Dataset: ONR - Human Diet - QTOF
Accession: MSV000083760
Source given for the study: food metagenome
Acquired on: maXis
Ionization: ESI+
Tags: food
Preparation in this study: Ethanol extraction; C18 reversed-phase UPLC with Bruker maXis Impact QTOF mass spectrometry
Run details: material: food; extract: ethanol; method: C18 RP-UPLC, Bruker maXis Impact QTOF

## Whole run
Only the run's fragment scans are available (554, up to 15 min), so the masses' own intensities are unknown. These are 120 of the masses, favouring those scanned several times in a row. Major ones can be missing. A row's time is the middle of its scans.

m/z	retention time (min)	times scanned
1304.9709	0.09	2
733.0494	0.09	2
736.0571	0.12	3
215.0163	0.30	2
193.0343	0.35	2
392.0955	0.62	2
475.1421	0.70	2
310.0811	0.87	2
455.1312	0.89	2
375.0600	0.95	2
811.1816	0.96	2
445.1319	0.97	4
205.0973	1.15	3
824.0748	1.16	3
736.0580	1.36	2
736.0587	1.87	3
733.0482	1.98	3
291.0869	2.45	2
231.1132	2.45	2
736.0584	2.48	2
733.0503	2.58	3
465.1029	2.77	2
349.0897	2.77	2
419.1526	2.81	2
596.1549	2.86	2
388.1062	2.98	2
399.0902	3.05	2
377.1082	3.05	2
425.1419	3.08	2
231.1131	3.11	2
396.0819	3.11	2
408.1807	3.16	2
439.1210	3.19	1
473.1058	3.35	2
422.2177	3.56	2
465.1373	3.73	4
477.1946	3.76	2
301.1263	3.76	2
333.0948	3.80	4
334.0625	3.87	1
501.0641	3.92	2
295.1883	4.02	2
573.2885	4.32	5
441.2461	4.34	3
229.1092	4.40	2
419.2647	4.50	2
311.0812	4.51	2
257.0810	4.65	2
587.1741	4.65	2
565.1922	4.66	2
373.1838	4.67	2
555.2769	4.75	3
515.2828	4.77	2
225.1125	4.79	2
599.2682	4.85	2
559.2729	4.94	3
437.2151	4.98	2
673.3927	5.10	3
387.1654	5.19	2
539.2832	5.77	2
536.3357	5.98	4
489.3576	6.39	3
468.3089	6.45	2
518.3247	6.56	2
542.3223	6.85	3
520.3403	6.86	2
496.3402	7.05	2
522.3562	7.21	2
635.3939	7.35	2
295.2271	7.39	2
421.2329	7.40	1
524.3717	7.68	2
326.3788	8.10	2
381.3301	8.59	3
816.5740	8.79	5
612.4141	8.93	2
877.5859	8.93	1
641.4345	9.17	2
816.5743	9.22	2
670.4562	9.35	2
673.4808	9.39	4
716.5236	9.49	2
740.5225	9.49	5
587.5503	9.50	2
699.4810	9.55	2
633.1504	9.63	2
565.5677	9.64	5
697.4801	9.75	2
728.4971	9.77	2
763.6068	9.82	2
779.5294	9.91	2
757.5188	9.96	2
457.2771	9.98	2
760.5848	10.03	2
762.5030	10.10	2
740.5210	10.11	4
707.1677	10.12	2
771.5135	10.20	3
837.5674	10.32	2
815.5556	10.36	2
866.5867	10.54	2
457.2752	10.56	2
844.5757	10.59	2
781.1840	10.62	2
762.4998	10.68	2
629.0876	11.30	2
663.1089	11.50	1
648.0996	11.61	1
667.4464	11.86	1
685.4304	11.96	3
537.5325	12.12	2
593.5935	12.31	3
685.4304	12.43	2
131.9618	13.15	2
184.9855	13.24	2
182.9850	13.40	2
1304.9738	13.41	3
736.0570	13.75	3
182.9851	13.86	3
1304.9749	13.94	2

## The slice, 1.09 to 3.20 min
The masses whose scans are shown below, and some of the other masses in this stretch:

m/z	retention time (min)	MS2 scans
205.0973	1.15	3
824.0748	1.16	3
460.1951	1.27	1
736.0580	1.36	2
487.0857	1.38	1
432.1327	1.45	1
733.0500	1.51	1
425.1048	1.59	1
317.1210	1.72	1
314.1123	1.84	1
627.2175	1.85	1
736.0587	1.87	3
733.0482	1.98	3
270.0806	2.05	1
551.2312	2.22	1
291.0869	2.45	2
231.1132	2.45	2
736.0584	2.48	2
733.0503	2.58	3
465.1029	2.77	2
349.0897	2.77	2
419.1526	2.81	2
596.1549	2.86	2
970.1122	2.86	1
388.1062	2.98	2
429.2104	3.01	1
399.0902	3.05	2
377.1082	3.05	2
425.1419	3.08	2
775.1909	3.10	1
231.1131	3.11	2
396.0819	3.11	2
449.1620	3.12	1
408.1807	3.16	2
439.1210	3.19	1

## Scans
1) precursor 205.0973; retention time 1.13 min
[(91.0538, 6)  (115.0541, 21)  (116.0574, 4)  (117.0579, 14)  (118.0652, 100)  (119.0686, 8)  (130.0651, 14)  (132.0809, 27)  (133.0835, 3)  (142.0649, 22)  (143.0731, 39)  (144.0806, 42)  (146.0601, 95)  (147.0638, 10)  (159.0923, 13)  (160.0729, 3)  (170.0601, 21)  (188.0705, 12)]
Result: Putatively Tryptophan (C11H12N2O2, [M+H]+): NC(Cc1c[nH]c2ccccc12)C(=O)O.
Peak formulas, by exact mass: m/z 91.0538 C7H7+ | m/z 115.0541 C9H7+ | m/z 117.0579 C8H7N+• | m/z 118.0652 C8H8N+ from *c1c[nH]c2ccccc12 | m/z 130.0651 C9H8N+ indolylmethyl (quinolinium) | m/z 132.0809 C9H10N+ from *Cc1c[nH]c2ccccc12 | m/z 142.0649 C10H8N+ | m/z 143.0731 C10H9N+• | m/z 144.0806 C10H10N+ | m/z 146.0601 C9H8NO+ | m/z 159.0923 C10H11N2+ tryptophan immonium | m/z 170.0601 C11H8NO+ | m/z 188.0705 C11H10NO2+

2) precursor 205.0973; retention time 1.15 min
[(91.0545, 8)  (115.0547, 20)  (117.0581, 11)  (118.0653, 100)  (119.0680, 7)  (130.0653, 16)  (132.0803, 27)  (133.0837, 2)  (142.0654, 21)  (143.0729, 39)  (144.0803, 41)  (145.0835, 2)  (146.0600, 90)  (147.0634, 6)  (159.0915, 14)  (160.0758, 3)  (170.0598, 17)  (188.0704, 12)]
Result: [M+H]+ of Tryptophan (C11H12N2O2); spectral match. C(N)(Cc1c[nH]c2ccccc12)C(=O)O.
Peak formulas, by exact mass: m/z 91.0545 C7H7+ | m/z 115.0547 C9H7+ | m/z 117.0581 C8H7N+• | m/z 118.0653 C8H8N+ from *c1c[nH]c2ccccc12 | m/z 130.0653 C9H8N+ indolylmethyl (quinolinium) | m/z 132.0803 C9H10N+ from *Cc1c[nH]c2ccccc12 | m/z 142.0654 C10H8N+ | m/z 143.0729 C10H9N+• | m/z 144.0803 C10H10N+ | m/z 146.0600 C9H8NO+ | m/z 159.0915 C10H11N2+ tryptophan immonium | m/z 170.0598 C11H8NO+ | m/z 188.0704 C11H10NO2+

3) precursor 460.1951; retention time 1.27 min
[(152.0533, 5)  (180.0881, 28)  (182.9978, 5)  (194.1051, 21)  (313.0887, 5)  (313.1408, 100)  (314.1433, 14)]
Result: 5-methyltetrahydrofolic acid, CN1c2c(nc(N)[nH]c2=O)NCC1CNc1ccc(C(=O)NC(CCC(=O)O)C(=O)O)cc1; C20H25N7O6, [M+H]+. No standard was run. Estimated probability 0.96.
Peak formulas, by exact mass: m/z 180.0881 C7H10N5O+ from *C1CNc2nc(N)[nH]c(=O)c2N1C | m/z 194.1051 C10H14N2O2+• | m/z 313.0887 C10H13N6O6+
Ranked candidates for C20H25N7O6 [M+H]+: 5-methyltetrahydrofolic acid, CN1c2c(nc(N)[nH]c2=O)NCC1CNc1ccc(C(=O)NC(CCC(=O)O)C(=O)O)cc1: 96% | something else: 4%

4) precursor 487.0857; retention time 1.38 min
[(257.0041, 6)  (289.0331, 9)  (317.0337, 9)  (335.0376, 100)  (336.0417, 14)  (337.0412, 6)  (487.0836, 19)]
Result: Best ion formula, uncertain: C21H20NaO12+. Estimated probability 0.83.
Peak formulas, by exact mass: m/z 289.0331 C12H10NaO7+ | m/z 335.0376 C13H12NaO9+ | m/z 487.0836 precursor

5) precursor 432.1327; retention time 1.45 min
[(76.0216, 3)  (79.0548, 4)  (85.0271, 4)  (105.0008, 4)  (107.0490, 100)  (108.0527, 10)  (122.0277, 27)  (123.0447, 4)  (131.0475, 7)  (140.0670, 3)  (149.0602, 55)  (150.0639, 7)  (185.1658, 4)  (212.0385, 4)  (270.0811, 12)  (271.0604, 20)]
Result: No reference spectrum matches. No formula scored well. Losses from the precursor: C6H10O5 to 270.0811. By mass alone: 107.0490 C7H7O+.

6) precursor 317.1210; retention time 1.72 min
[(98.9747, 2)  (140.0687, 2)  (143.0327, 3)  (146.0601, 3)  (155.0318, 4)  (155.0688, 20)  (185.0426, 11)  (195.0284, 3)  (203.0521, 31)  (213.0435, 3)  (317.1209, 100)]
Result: Likely formula C12H22O8 ([M+Na]+, ion C12H22NaO8+). Estimated probability 0.96.
Peak formulas, by exact mass: m/z 143.0327 C4H8NaO4+ | m/z 155.0318 C5H8NaO4+ | m/z 155.0688 C6H12NaO3+ | m/z 185.0426 C6H10NaO5+ | m/z 203.0521 C6H12NaO6+ | m/z 317.1209 precursor

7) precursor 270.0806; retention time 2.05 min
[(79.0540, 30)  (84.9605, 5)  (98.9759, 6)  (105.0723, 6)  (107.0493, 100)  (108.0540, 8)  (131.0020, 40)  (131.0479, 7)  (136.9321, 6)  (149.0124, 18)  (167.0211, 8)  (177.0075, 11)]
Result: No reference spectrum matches. No formula scored well. By mass alone: 107.0493 C7H7O+, 79.0540 C6H7+.

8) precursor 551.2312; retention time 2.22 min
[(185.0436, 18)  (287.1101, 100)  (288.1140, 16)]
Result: Best ion formula, uncertain: C22H40NaO14+. Estimated probability 0.70.
Peak formulas, by exact mass: m/z 287.1101 C11H20NaO7+

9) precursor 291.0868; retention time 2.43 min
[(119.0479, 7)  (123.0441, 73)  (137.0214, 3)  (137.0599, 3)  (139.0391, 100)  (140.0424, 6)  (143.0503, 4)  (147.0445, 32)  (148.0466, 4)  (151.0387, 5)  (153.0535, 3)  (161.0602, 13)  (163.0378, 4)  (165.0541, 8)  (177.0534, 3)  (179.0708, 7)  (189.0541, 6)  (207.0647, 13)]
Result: Putatively epicatechin (C15H14O6, [M+H]+): Oc1cc(O)c2c(c1)OC(c1ccc(O)c(O)c1)C(O)C2 The isomer 3`,4,4`,5,7-Pentahydroxyflavan (Oc1cc(O)c2c(c1)OC(c1ccc(O)c(O)c1)CC2O) fits about as well.
Peak formulas, by exact mass: m/z 123.0441 C7H7O2+ | m/z 139.0391 C7H7O3+ | m/z 143.0503 C10H7O+ | m/z 147.0445 C9H7O2+ | m/z 151.0387 C8H7O3+ | m/z 161.0602 C10H9O2+ | m/z 165.0541 C9H9O3+ | m/z 179.0708 C10H11O3+ | m/z 189.0541 C11H9O3+ | m/z 207.0647 C11H11O4+

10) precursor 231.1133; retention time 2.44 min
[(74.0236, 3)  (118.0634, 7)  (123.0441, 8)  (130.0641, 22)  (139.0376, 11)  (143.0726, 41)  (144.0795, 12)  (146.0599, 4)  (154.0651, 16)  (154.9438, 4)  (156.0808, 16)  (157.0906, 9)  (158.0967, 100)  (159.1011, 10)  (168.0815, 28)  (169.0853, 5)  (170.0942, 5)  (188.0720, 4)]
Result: C13H14N2O2, seen as [M+H]+. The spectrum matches Tetrahydroharman-3-carboxylic acid, CC1NC(C(=O)O)Cc2c1[nH]c1ccccc21 (MSI level 2).
Peak formulas, by exact mass: m/z 74.0236 C2H4NO2+ | m/z 143.0726 C10H9N+• | m/z 146.0599 C9H8NO+ | m/z 154.0651 C11H8N+ | m/z 156.0808 C11H10N+ | m/z 158.0967 C11H12N+ | m/z 168.0815 C12H10N+

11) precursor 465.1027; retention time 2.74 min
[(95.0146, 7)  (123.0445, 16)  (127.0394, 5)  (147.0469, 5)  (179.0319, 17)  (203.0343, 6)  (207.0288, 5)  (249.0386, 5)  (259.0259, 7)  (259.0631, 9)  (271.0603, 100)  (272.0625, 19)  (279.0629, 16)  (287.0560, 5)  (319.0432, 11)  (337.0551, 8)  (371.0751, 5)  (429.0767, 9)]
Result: Ion formula C21H21O12+; adduct and structure open. Estimated probability 0.98.
Peak formulas, by exact mass: m/z 123.0445 C7H7O2+ | m/z 127.0394 C6H7O3+ | m/z 203.0343 C11H7O4+ | m/z 207.0288 C10H7O5+ | m/z 271.0603 C15H11O5+ | m/z 287.0560 C15H11O6+ | m/z 337.0551 C15H13O9+

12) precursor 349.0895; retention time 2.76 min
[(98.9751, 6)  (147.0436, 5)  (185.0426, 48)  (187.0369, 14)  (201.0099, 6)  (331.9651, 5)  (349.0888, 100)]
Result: [M+Na]+ of C15H18O8; a weak lead is O=C(O)C=Cc1ccc(OC2OC(CO)C(O)C(O)C2O)cc1 or something close to it. Estimated probability 0.56.
Peak formulas, by exact mass: m/z 147.0436 C9H7O2+ | m/z 185.0426 C6H10NaO5+ | m/z 187.0369 C9H8NaO3+ | m/z 349.0888 precursor
Ranked candidates for C15H18O8 [M+Na]+: O=C(O)C=Cc1ccc(OC2OC(CO)C(O)C(O)C2O)cc1: 26% | Coumaroyl Hexoside, O=C(C=Cc1ccc(O)cc1)OC1OC(CO)C(O)C(O)C1O: 10% | O=C(O)C=Cc1ccccc1OC1OC(CO)C(O)C(O)C1O: 6% | O=C(C=Cc1ccccc1O)OC1OC(CO)C(O)C(O)C1O: 4% | something else: 54%

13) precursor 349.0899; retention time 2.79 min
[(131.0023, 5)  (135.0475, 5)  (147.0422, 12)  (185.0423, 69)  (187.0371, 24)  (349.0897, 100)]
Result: [M+Na]+ of C15H18O8; a weak lead is Coumaroyl Hexoside, O=C(C=Cc1ccc(O)cc1)OC1OC(CO)C(O)C(O)C1O or something close to it. Estimated probability 0.53.
Peak formulas, by exact mass: m/z 147.0422 C7H8NaO2+ | m/z 185.0423 C6H10NaO5+ | m/z 187.0371 C9H8NaO3+ | m/z 349.0897 precursor
Ranked candidates for C15H18O8 [M+Na]+: Coumaroyl Hexoside, O=C(C=Cc1ccc(O)cc1)OC1OC(CO)C(O)C(O)C1O: 35% | O=C(O)C=Cc1ccc(OC2OC(CO)C(O)C(O)C2O)cc1: 20% | O=C(C=Cc1ccc(O)cc1)OC1C(CO)OC(O)C(O)C1O: 9% | O=C(O)C=Cc1ccccc1OC1OC(CO)C(O)C(O)C1O: 6% | O=C(C=Cc1ccccc1O)OC1OC(CO)C(O)C(O)C1O: 5% | something else: 25%

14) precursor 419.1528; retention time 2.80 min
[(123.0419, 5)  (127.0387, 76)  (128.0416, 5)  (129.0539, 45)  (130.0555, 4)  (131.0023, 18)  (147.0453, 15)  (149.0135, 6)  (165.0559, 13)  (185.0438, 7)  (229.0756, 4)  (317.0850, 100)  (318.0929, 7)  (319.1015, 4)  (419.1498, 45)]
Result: Likely formula C16H28O11 ([M+Na]+, ion C16H28NaO11+). A better scan would help confirm this. Estimated probability 0.90.
Peak formulas, by exact mass: m/z 123.0419 C5H8NaO2+ | m/z 127.0387 C6H7O3+ | m/z 129.0539 C6H9O3+ | m/z 165.0559 C9H9O3+ | m/z 185.0438 C8H9O5+ | m/z 317.0850 C11H18NaO9+ | m/z 419.1498 precursor
Ranked candidates for C16H28O11 [M+Na]+: CCC(C)C(=O)OC1OC(COC2OCC(O)C(O)C2O)C(O)C(O)C1O: 10% | 1-(3-Methylbutanoyl)-6-apiosylglucose, CC(C)CC(=O)OC1OC(COC2OCC(O)(CO)C2O)C(O)C(O)C1O: 4% | something else: 86%

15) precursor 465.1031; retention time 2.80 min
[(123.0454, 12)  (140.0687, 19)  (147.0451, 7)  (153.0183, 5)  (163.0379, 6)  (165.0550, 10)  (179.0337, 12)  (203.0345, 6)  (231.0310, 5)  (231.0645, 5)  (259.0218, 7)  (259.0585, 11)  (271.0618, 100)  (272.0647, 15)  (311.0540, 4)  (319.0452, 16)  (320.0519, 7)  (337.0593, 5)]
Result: Ion formula C21H21O12+; adduct and structure open.

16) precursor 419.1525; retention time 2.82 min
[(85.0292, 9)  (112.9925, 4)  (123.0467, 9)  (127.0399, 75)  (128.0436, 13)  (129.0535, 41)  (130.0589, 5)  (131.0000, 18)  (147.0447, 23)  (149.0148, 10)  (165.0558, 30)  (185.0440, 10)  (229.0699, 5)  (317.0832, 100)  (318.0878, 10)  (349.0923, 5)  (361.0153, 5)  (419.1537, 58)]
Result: Ion formula C16H28NaO11+; adduct and structure open. A better scan would help confirm this.

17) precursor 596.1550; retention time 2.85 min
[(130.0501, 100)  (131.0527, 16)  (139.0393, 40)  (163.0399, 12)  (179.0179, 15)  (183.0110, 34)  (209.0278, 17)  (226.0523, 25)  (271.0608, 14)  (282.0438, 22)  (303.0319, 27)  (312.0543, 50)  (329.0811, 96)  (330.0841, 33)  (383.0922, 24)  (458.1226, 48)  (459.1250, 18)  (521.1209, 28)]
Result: Likely formula C25H29N3O12S ([M+H]+, ion C25H30N3O12S+). Estimated probability 0.97. Class: Carboxylic acids and derivatives.
Peak formulas, by exact mass: m/z 130.0501 C5H8NO3+ | m/z 139.0393 C7H7O3+ | m/z 163.0399 C9H7O3+ | m/z 183.0110 C8H7O3S+ | m/z 282.0438 C12H12NO5S+ | m/z 312.0543 C13H14NO6S+ | m/z 329.0811 C13H17N2O6S+ | m/z 458.1226 C18H24N3O9S+
Ranked candidates for C25H29N3O12S [M+H]+: NC(CCC(=O)NC(CSc1cc(C2Oc3cc(O)cc(O)c3CC2O)cc(O)c1O)C(=O)NCC(=O)O)C(=O)O (in silico): 8% | NC(CCC(=O)NC(CSc1c(C2Oc3cc(O)cc(O)c3CC2O)ccc(O)c1O)C(=O)NCC(=O)O)C(=O)O (in silico): 7% | something else: 85%

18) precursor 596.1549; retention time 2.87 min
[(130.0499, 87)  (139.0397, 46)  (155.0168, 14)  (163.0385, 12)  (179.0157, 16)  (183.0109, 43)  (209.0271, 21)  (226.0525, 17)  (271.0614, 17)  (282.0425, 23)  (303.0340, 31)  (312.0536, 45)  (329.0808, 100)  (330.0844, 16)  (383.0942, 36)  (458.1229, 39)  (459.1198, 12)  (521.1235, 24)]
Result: Likely formula C25H29N3O12S ([M+H]+, ion C25H30N3O12S+). Estimated probability 0.96. Class: Carboxylic acids and derivatives.
Peak formulas, by exact mass: m/z 130.0499 C5H8NO3+ | m/z 139.0397 C7H7O3+ | m/z 155.0168 C7H7O2S+ | m/z 163.0385 C9H7O3+ | m/z 179.0157 C9H7O2S+ | m/z 183.0109 C8H7O3S+ | m/z 209.0271 C10H9O3S+ | m/z 271.0614 C15H11O5+ | m/z 312.0536 C13H14NO6S+ | m/z 329.0808 C13H17N2O6S+ | m/z 458.1229 C18H24N3O9S+ | m/z 459.1198 C19H25NO10S+• | m/z 521.1235 C23H25N2O10S+
Ranked candidates for C25H29N3O12S [M+H]+: NC(CCC(=O)NC(CSc1cc(C2Oc3cc(O)cc(O)c3CC2O)cc(O)c1O)C(=O)NCC(=O)O)C(=O)O (in silico): 8% | NC(CCC(=O)NC(CSc1c(C2Oc3cc(O)cc(O)c3CC2O)ccc(O)c1O)C(=O)NCC(=O)O)C(=O)O (in silico): 7% | something else: 85%

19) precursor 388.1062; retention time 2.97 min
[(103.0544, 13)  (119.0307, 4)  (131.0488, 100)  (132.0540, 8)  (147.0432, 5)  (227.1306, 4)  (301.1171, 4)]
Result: Best ion formula, uncertain: C19H19ClN3O4+. Estimated probability 0.61.
Peak formulas, by exact mass: m/z 103.0544 C8H7+ | m/z 131.0488 C9H7O+

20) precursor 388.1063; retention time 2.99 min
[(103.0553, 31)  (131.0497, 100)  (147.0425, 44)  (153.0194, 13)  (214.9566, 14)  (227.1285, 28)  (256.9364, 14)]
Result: Best ion formula, uncertain: C19H19ClN3O4+. Estimated probability 0.61.
Peak formulas, by exact mass: m/z 103.0553 C8H7+ | m/z 131.0497 C9H7O+ | m/z 147.0425 C7H5N3O+• | m/z 153.0194 C7H5O4+

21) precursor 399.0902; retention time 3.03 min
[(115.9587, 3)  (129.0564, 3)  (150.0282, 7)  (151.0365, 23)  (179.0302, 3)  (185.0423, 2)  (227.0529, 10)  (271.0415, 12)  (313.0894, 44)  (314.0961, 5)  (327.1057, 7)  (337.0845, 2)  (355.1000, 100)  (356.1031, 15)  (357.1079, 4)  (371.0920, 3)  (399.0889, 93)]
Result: [M+Na]+ of C15H20O11; a weak lead is Furaneol 4-(6-malonylglucoside), CC1=C(OC2OC(COC(=O)CC(=O)O)C(O)C(O)C2O)C(=O)C(C)O1 or something close to it. Estimated probability 0.56.
Peak formulas, by exact mass: m/z 151.0365 C6H8NaO3+ | m/z 227.0529 C8H12NaO6+ | m/z 313.0894 C12H18NaO8+ | m/z 327.1057 C13H20NaO8+ | m/z 355.1000 C14H20NaO9+ | m/z 399.0889 precursor

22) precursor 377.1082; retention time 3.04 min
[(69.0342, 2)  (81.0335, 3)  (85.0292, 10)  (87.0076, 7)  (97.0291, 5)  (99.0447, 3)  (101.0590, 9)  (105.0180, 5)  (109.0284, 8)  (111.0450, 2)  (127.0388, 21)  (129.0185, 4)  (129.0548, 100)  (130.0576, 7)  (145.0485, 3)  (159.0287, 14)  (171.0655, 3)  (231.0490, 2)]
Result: Comes out with scan 21, and together they fit one molecule, C15H20O11, as [M+Na]+ there and [M+H]+ here. [M+H]+ of C15H20O11; a weak lead is Furaneol 4-(6-malonylglucoside), CC1=C(OC2OC(COC(=O)CC(=O)O)C(O)C(O)C2O)C(=O)C(C)O1 or something close to it. Estimated probability 0.54.
Peak formulas, by exact mass: m/z 85.0292 C4H5O2+ | m/z 87.0076 C3H3O3+ | m/z 97.0291 C5H5O2+ | m/z 101.0590 C5H9O2+ | m/z 105.0180 C3H5O4+ | m/z 109.0284 C6H5O2+ | m/z 127.0388 C6H7O3+ | m/z 129.0548 C6H9O3+ | m/z 159.0287 C6H7O5+

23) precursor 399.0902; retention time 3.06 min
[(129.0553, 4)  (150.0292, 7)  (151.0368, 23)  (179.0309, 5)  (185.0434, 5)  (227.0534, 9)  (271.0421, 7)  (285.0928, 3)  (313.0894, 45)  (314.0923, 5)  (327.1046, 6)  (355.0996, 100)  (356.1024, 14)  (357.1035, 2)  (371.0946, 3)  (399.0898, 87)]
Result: [M+Na]+ of C15H20O11; a weak lead is Furaneol 4-(6-malonylglucoside), CC1=C(OC2OC(COC(=O)CC(=O)O)C(O)C(O)C2O)C(=O)C(C)O1 or something close to it. Estimated probability 0.56.
Peak formulas, by exact mass: m/z 129.0553 C6H9O3+ | m/z 151.0368 C6H8NaO3+ | m/z 179.0309 C7H8NaO4+ | m/z 227.0534 C8H12NaO6+ | m/z 271.0421 C9H12NaO8+ | m/z 313.0894 C12H18NaO8+ | m/z 327.1046 C13H20NaO8+ | m/z 355.0996 C14H20NaO9+ | m/z 399.0898 precursor

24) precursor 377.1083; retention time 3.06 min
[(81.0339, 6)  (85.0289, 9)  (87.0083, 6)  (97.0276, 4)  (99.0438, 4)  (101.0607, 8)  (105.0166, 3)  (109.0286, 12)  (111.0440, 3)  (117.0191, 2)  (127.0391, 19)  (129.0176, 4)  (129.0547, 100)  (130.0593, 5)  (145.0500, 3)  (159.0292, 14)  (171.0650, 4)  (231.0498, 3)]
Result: Elutes with scan 21, and the two masses fit one molecule, C15H20O11, as [M+Na]+ there and [M+H]+ here. [M+H]+ of C15H20O11; a weak lead is Furaneol 4-(6-malonylglucoside), CC1=C(OC2OC(COC(=O)CC(=O)O)C(O)C(O)C2O)C(=O)C(C)O1 or something close to it. Estimated probability 0.54.
Peak formulas, by exact mass: m/z 81.0339 C5H5O+ | m/z 85.0289 C4H5O2+ | m/z 87.0083 C3H3O3+ | m/z 101.0607 C5H9O2+ | m/z 109.0286 C6H5O2+ | m/z 127.0391 C6H7O3+ | m/z 129.0547 C6H9O3+ | m/z 159.0292 C6H7O5+

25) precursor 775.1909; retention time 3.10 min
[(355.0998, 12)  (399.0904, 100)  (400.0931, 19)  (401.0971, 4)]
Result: Comes out with scan 21, and the two masses fit one molecule, C15H20O11, as [M+Na]+ there and [2M+Na]+ here. That would make the ion C30H40NaO22+.
Peak formulas, by exact mass: m/z 355.0998 C14H20NaO9+ | m/z 399.0904 C15H20NaO11+

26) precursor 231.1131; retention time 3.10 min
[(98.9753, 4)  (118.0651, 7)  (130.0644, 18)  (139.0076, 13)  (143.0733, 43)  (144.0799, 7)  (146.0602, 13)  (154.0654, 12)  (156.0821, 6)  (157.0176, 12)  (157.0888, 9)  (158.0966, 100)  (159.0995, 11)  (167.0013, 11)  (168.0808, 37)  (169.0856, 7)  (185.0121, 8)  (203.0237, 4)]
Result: [M+H]+ of C13H14N2O2, probably Tetrahydroharman-3-carboxylic acid, CC1NC(C(=O)O)Cc2c1[nH]c1ccccc21. A better scan would help confirm this. Estimated probability 0.80.
Peak formulas, by exact mass: m/z 118.0651 C8H8N+ | m/z 130.0644 C9H8N+ indolylmethyl (quinolinium) | m/z 143.0733 C10H9N+• | m/z 146.0602 C9H8NO+ | m/z 154.0654 C11H8N+ | m/z 158.0966 C11H12N+ | m/z 168.0808 C12H10N+
Ranked candidates for C13H14N2O2 [M+H]+: Tetrahydroharman-3-carboxylic acid, CC1NC(C(=O)O)Cc2c1[nH]c1ccccc21: 80% | something else: 20%

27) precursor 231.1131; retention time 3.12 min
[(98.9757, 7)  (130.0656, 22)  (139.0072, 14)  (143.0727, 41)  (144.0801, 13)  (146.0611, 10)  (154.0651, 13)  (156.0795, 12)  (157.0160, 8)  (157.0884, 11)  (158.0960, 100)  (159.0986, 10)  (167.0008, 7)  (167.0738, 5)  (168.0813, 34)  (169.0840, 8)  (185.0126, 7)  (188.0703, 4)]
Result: Tetrahydroharman-3-carboxylic acid, C13H14N2O2, [M+H]+, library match (level 2). SMILES CC1NC(C(=O)O)Cc2c1[nH]c1ccccc21.
Peak formulas, by exact mass: m/z 130.0656 C9H8N+ indolylmethyl (quinolinium) | m/z 143.0727 C10H9N+• | m/z 144.0801 C10H10N+ | m/z 146.0611 C9H8NO+ | m/z 154.0651 C11H8N+ | m/z 157.0884 C11H11N+• | m/z 158.0960 C11H12N+ | m/z 168.0813 C12H10N+ | m/z 188.0703 C11H10NO2+

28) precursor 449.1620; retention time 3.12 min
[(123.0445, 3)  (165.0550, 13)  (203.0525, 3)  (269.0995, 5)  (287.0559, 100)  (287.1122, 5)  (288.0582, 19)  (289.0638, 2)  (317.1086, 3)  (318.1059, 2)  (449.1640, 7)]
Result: Best ion formula, uncertain: C17H30NaO12+. A better scan would help confirm this.

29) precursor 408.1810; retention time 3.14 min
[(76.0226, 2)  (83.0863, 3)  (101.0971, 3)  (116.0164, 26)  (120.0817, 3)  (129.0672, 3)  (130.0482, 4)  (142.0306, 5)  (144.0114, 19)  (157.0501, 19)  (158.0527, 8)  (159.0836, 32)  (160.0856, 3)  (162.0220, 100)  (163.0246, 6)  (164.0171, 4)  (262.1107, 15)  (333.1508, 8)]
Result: Likely formula C16H29N3O7S ([M+H]+, ion C16H30N3O7S+). Estimated probability 0.95.
Peak formulas, by exact mass: m/z 116.0164 C4H6NOS+ | m/z 144.0114 C5H6NO2S+ | m/z 157.0501 C7H9O4+ | m/z 159.0836 C8H15OS+ | m/z 162.0220 C5H8NO3S+ | m/z 164.0171 C8H6NOS+ | m/z 262.1107 C11H20NO4S+

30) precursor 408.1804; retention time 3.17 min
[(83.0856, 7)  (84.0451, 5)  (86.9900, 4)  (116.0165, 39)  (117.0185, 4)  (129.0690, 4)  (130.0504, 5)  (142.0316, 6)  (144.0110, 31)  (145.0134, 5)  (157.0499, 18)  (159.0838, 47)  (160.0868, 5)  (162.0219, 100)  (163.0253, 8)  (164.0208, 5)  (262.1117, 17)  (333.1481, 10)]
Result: Likely formula C16H29N3O7S ([M+H]+, ion C16H30N3O7S+). Estimated probability 0.96.
Peak formulas, by exact mass: m/z 83.0856 C6H11+ | m/z 84.0451 C4H6NO+ | m/z 86.9900 C3H3OS+ | m/z 116.0165 C4H6NOS+ | m/z 130.0504 C5H8NO3+ | m/z 142.0316 C6H8NOS+ | m/z 144.0110 C5H6NO2S+ | m/z 157.0499 C7H9O4+ | m/z 159.0838 C8H15OS+ | m/z 162.0219 C5H8NO3S+ | m/z 262.1117 C11H20NO4S+ | m/z 333.1481 C14H25N2O5S+

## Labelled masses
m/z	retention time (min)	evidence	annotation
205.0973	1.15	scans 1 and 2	putatively Tryptophan, C11H12N2O2 [M+H]+
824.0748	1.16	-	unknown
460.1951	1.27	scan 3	5-methyltetrahydrofolic acid, C20H25N7O6 [M+H]+
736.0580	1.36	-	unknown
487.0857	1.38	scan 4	tentatively C21H20NaO12+
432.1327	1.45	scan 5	unknown
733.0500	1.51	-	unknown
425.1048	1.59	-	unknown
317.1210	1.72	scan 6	probably C12H22O8 [M+Na]+
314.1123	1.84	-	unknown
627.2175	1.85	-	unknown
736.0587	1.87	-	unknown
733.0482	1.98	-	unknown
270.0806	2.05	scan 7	unknown
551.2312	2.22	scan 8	tentatively C22H40NaO14+
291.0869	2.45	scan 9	putatively epicatechin or an isomer, C15H14O6 [M+H]+
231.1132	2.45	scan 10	putatively Tetrahydroharman-3-carboxylic acid, C13H14N2O2 [M+H]+
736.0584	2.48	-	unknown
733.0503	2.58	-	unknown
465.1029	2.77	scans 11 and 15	C21H21O12+
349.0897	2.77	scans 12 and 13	tentatively O=C(O)C=Cc1ccc(OC2OC(CO)C(O)C(O)C2O)cc1 or an isomer, C15H18O8 [M+Na]+
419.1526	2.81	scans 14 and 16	probably C16H28O11 [M+Na]+
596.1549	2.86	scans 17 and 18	probably C25H29N3O12S [M+H]+
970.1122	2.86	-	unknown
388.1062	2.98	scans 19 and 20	tentatively C19H19ClN3O4+
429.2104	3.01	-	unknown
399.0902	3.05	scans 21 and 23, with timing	probably [M+Na]+ of the molecule that gives 377.1082 (tentatively Furaneol 4-(6-malonylglucoside) or an isomer)
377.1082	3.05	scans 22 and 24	tentatively Furaneol 4-(6-malonylglucoside) or an isomer, C15H20O11 [M+H]+
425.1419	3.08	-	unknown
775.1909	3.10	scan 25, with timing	probably [2M+Na]+ of the molecule that gives 377.1082 (tentatively Furaneol 4-(6-malonylglucoside) or an isomer)
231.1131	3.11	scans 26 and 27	likely Tetrahydroharman-3-carboxylic acid, C13H14N2O2 [M+H]+
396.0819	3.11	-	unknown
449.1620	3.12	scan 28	tentatively C17H30NaO12+
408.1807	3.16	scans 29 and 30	probably C16H29N3O7S [M+H]+
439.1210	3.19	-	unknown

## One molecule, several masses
- At 3.05 min, 3 masses probably come from one molecule, tentatively Furaneol 4-(6-malonylglucoside) or an isomer (C15H20O11): 377.1082 [M+H]+, 399.0902 [M+Na]+ and 775.1909 [2M+Na]+.